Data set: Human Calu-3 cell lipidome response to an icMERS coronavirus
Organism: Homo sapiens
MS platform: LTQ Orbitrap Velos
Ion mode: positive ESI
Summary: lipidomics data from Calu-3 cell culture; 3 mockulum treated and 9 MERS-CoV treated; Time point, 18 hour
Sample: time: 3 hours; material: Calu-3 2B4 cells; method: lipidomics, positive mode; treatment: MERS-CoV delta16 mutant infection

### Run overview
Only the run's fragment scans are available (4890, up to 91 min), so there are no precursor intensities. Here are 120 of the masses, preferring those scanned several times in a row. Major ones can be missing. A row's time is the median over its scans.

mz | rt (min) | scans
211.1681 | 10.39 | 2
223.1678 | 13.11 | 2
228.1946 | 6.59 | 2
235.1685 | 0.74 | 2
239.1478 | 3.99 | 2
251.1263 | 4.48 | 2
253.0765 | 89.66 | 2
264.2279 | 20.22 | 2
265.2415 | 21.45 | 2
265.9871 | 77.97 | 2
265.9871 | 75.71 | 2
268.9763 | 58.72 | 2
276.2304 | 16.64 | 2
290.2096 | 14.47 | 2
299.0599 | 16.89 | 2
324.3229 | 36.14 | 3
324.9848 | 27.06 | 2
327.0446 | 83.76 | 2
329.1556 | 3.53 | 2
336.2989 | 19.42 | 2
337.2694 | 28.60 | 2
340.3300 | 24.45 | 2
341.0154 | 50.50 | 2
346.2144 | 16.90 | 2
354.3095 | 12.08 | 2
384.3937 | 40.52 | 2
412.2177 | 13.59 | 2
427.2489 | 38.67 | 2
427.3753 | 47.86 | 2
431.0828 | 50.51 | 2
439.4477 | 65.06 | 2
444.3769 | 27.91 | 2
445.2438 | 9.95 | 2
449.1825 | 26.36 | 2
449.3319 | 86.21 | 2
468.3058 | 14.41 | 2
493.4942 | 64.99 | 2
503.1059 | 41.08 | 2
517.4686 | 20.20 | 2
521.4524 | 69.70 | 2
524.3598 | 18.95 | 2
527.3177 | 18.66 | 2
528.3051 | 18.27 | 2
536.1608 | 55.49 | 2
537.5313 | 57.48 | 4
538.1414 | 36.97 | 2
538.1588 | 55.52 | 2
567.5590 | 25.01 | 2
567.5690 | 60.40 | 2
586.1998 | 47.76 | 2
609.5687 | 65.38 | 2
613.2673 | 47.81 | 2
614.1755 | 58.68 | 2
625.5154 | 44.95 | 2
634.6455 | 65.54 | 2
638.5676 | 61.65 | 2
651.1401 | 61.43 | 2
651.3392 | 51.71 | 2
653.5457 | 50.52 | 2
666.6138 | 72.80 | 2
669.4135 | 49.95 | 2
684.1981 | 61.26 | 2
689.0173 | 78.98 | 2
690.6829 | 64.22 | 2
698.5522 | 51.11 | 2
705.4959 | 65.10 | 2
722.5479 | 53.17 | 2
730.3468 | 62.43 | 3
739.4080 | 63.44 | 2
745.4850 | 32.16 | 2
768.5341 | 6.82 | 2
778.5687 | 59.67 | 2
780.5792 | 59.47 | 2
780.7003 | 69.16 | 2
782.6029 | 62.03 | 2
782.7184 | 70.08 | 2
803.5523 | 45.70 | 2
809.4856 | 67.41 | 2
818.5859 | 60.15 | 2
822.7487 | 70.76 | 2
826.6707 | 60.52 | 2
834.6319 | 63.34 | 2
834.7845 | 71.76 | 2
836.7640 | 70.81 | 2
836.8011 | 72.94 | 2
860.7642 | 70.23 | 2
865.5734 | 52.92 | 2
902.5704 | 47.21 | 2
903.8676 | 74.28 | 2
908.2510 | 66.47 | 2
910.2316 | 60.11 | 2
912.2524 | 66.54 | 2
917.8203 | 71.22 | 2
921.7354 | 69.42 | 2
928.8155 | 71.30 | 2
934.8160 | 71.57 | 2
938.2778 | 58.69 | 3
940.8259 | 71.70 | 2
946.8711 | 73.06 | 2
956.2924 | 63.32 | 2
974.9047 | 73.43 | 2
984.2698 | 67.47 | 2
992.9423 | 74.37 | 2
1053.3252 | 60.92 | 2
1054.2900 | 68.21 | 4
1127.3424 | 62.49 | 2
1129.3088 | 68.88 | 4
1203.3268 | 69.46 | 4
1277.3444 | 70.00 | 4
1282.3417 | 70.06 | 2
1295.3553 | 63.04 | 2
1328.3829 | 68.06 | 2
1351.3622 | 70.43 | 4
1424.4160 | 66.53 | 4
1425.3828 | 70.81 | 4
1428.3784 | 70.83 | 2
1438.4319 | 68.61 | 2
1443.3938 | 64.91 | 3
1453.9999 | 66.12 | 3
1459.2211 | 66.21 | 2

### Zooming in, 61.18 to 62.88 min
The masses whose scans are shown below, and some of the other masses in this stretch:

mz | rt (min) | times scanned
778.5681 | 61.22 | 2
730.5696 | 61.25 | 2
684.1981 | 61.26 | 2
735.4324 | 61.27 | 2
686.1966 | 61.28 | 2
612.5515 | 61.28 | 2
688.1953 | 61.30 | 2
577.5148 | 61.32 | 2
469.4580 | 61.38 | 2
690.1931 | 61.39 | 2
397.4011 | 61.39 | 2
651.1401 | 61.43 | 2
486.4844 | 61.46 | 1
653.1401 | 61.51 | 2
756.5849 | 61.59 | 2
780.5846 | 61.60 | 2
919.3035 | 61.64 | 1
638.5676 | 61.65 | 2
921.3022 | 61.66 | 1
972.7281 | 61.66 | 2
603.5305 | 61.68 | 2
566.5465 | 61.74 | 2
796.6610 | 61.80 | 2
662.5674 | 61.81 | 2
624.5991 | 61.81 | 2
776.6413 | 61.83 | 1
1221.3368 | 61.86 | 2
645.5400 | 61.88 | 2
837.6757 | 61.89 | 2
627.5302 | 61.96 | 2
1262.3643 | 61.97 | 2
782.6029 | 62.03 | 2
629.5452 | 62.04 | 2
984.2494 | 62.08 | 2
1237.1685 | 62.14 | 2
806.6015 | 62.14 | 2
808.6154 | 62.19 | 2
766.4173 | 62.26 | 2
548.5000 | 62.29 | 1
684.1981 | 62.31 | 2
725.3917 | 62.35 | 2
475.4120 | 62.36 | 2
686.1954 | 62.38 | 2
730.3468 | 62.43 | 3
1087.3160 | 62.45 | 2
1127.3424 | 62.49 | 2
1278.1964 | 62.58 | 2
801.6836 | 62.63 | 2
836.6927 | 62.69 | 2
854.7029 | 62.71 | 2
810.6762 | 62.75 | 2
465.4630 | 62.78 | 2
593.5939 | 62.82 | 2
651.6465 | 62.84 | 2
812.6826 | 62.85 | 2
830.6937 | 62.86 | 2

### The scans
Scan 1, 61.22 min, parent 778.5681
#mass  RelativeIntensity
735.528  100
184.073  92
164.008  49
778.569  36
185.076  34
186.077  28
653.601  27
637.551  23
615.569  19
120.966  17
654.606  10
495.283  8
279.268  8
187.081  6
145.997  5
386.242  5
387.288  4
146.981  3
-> Ion formula probably C43H82NNaO7P+. Estimated probability 0.70. Likely class: Glycerophospholipids.
Annotated peaks:
m/z 145.997 C2H6NNaO3P+
m/z 164.008 C2H8NNaO4P+
m/z 279.268 C19H35O+
m/z 386.242 C18H38NNaO4P+
m/z 495.283 C25H45NaO6P+
m/z 735.528 C41H77NaO7P+
m/z 778.569 precursor

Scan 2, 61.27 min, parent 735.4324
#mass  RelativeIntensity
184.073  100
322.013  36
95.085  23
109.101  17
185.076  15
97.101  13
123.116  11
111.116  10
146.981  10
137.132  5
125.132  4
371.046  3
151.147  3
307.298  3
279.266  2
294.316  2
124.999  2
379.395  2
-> By mass alone: 137.132 C10H17+, 123.116 C9H15+, 111.116 C8H15+, 109.101 C8H13+, 97.101 C7H13+, 95.085 C7H11+.

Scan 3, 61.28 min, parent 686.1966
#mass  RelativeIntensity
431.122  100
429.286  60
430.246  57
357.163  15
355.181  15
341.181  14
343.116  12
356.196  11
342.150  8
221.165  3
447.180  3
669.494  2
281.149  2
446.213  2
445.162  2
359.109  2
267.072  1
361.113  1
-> Likely siloxane background ion. A better scan would help confirm this. Estimated probability 0.93.

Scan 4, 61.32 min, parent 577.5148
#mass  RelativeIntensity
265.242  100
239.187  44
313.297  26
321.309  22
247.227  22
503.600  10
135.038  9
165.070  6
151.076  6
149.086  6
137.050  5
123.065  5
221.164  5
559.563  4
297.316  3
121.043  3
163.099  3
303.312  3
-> Ion formula probably C37H69O4+. A better scan would help confirm this.

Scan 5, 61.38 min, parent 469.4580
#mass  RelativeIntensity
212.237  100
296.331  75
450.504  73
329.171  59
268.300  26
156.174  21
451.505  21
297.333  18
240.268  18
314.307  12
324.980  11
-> Ion formula probably C30H61O3+. A better scan would help confirm this.

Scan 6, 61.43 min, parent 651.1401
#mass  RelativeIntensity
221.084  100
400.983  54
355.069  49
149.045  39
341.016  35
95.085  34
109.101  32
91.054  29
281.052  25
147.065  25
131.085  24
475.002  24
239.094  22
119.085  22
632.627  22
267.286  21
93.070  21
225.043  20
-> By mass alone: 131.085 C10H11+, 119.085 C9H11+, 109.101 C8H13+, 95.085 C7H11+, 93.070 C7H9+, 91.054 C7H7+. Often a marker: 91.054 (benzyl or tropylium); isomers are possible.

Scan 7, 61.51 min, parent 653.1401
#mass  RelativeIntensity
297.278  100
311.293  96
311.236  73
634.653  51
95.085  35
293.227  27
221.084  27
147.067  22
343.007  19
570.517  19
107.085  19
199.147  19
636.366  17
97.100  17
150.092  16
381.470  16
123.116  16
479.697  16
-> By mass alone: 123.116 C9H15+, 107.085 C8H11+, 95.085 C7H11+.

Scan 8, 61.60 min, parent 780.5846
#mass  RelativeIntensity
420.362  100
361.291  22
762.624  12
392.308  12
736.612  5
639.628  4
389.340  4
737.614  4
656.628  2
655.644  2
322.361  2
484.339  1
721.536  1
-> Ion formula probably C45H83NO7P+. Estimated probability 0.71. Likely class: Glycerophospholipids.
Annotated peaks:
m/z 389.340 C26H45O2+
m/z 420.362 C30H46N+

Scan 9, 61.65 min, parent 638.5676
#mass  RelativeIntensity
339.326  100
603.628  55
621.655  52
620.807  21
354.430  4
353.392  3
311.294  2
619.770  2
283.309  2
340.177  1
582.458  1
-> Ion formula probably C39H76NO5+.

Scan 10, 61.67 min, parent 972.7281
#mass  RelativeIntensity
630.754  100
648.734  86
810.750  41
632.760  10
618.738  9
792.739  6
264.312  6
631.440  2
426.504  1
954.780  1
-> Ion formula C54H102NO13+; adduct and structure open. Estimated probability 0.97. Likely class: Sphingolipids. A better scan would help confirm this.
Annotated peaks:
m/z 648.734 C45H94N+
m/z 792.739 C50H98NO5+
m/z 810.750 C50H100NO6+

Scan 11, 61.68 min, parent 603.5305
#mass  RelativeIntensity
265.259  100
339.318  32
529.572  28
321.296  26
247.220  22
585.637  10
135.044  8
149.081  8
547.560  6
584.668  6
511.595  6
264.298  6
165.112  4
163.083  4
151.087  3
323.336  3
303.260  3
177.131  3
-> Ion formula probably C39H71O4+. Much of the strong signal is not assigned to this ion.

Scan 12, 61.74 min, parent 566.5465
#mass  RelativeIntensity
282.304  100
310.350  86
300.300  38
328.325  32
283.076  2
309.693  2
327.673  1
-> Ion formula probably C36H72NO3+. A better scan would help confirm this. Much of the strong signal is not assigned to this ion.

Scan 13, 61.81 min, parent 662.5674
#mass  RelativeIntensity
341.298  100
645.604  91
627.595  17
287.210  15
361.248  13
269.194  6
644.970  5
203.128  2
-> Ion formula probably C41H76NO5+. Much of the strong signal is not assigned to this ion.

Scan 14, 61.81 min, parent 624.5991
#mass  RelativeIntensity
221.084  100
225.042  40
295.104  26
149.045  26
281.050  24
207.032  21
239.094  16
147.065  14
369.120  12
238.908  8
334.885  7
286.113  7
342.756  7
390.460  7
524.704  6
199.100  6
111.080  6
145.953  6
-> Likely siloxane background ion. Estimated probability 0.95.

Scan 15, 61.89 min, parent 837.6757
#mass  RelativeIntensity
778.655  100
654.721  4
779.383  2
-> Ion C47H95N2NaO6P+, likely [M+Na]+ of C47H95N2O6P; structure open. A better scan would help confirm this. Estimated probability 0.92.

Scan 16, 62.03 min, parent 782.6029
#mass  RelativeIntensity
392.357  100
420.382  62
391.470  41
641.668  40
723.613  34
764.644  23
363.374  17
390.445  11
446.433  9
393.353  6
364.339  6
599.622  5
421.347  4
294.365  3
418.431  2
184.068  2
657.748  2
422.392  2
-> Ion formula probably C45H85NO7P+. A better scan would help confirm this.

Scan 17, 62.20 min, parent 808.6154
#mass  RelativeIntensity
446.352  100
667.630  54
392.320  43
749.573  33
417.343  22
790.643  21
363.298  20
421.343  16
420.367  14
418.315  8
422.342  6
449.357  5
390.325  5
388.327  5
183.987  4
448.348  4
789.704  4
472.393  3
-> Ion formula C47H87NO7P+; adduct and structure open. Estimated probability 0.96. Likely class: Glycerophospholipids. A better scan would help confirm this.
Annotated peaks:
m/z 422.342 C29H44NO+
m/z 749.573 C44H80NO6P+•

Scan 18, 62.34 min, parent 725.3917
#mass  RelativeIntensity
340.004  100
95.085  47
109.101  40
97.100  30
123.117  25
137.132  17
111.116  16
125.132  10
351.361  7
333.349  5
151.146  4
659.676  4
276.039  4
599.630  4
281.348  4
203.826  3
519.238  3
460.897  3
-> By mass alone: 137.132 C10H17+, 125.132 C9H17+, 123.117 C9H15+, 111.116 C8H15+, 109.101 C8H13+, 97.100 C7H13+, 95.085 C7H11+.

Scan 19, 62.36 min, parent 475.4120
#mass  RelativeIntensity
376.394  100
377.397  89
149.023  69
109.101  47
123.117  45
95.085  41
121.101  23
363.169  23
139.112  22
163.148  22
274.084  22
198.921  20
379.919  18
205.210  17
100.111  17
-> Ion formula probably C31H55O3+. A better scan would help confirm this.

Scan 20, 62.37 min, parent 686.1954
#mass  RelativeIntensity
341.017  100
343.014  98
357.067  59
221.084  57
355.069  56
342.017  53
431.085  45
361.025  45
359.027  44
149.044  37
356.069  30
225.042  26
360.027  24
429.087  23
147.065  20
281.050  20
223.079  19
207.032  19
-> No annotation.

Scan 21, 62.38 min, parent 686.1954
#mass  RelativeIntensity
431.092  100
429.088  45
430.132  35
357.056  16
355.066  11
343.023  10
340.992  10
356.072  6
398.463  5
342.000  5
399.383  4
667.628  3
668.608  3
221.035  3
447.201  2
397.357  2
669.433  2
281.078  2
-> Likely siloxane background ion. A better scan would help confirm this. Estimated probability 0.93.

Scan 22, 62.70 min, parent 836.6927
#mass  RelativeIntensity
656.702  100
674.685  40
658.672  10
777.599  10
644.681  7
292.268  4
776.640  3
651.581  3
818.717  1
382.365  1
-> Tentatively the lipid HexCer 44:3;O2 (C50H93NO8, [M+H]+). A better scan would help confirm this. Estimated probability 0.60.
Annotated peaks:
m/z 656.702 C46H90N+

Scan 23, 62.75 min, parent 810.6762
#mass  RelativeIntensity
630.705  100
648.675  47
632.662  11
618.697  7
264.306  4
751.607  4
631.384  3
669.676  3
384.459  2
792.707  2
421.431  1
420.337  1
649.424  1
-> Ion formula C48H92NO8+; adduct and structure open. Estimated probability 0.98. Likely class: Sphingolipids. A better scan would help confirm this.

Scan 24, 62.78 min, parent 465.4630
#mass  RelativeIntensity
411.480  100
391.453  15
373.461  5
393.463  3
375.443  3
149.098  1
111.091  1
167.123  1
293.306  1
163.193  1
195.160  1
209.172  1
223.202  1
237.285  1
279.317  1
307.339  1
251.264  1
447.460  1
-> Ion formula probably C31H61O2+. Another ion of the same compound would help confirm this. Much of the strong signal is not assigned to this ion.

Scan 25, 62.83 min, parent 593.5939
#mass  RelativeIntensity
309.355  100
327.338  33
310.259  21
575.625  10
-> Ion formula probably C38H77N2O2+. A better scan would help confirm this. Much of the strong signal is not assigned to this ion.

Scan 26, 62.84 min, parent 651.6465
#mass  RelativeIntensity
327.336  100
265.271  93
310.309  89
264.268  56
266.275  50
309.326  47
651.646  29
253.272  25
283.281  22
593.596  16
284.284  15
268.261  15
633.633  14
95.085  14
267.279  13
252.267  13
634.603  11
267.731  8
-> Likely inorganic or metal-containing ion. A better scan would help confirm this. Estimated probability 0.78.

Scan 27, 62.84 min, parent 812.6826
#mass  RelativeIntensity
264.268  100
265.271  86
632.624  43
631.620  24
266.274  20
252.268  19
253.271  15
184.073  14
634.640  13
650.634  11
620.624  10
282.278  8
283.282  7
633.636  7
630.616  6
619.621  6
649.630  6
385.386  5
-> Ion formula probably C48H95NO6P+. Another ion of the same compound would help confirm this. Estimated probability 0.82.
Annotated peaks:
m/z 184.073 C5H15NO4P+
m/z 252.268 C17H34N+
m/z 264.268 C18H34N+
m/z 282.278 C18H36NO+
m/z 630.616 C42H80NO2+

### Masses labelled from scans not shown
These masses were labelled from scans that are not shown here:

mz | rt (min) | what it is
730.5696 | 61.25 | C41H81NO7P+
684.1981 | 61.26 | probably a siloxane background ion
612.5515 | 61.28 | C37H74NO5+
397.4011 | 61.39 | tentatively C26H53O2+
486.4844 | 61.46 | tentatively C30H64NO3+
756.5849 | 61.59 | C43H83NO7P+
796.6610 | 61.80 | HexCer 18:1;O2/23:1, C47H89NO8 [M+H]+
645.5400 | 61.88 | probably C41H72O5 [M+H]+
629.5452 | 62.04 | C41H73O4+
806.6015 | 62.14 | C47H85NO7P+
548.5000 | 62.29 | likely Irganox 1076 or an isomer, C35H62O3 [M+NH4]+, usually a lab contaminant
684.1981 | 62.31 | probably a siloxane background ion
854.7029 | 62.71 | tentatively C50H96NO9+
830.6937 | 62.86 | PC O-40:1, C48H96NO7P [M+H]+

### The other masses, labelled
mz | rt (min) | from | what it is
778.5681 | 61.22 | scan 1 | tentatively C43H82NNaO7P+
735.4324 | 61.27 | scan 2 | not assigned
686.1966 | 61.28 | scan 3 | probably a siloxane background ion
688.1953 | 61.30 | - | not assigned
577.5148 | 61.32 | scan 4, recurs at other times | tentatively C37H69O4+ (perhaps background, or a peak's tail)
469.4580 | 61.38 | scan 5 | tentatively C30H61O3+
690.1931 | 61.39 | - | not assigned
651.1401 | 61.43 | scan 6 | not assigned
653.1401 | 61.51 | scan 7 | not assigned
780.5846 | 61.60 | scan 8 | tentatively C45H83NO7P+
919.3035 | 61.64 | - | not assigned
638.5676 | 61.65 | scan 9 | tentatively C39H76NO5+
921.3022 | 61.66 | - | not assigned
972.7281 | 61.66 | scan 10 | probably C54H102NO13+
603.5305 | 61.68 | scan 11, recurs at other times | tentatively C39H71O4+ (the spectrum may be mixed) (perhaps background, or a peak's tail)
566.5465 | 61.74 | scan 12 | tentatively C36H72NO3+ (the spectrum may be mixed)
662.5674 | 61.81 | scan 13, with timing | probably [M+NH4]+ of the molecule that gives 645.5400 (C41H72O5)
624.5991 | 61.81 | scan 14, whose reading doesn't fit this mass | not assigned
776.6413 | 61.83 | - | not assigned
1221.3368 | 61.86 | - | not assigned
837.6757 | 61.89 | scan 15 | probably C47H95N2O6P [M+Na]+
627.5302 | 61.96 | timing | probably [M+H-H2O]+ of the molecule that gives 645.5400 (C41H72O5)
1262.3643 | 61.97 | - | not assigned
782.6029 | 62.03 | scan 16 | tentatively C45H85NO7P+
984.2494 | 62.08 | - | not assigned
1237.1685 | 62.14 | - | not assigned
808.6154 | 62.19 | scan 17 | probably C47H87NO7P+
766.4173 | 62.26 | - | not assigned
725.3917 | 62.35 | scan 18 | not assigned
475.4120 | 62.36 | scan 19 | tentatively C31H55O3+
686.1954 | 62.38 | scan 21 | probably a siloxane background ion
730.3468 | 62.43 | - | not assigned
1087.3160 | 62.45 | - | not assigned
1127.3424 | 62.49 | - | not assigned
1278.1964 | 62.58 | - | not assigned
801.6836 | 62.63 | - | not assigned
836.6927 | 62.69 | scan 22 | tentatively HexCer 44:3;O2, C50H93NO8 [M+H]+
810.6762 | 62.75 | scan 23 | probably C48H92NO8+
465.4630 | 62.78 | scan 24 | tentatively C31H61O2+ (the spectrum may be mixed)
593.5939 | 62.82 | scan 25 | tentatively C38H77N2O2+ (the spectrum may be mixed)
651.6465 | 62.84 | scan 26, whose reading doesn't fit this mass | not assigned
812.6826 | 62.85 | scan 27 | tentatively C48H95NO6P+

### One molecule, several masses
- At 61.88 min, 3 masses probably come from one molecule, C41H72O5: 645.5400 [M+H]+, 662.5674 [M+NH4]+ and 627.5302 [M+H-H2O]+.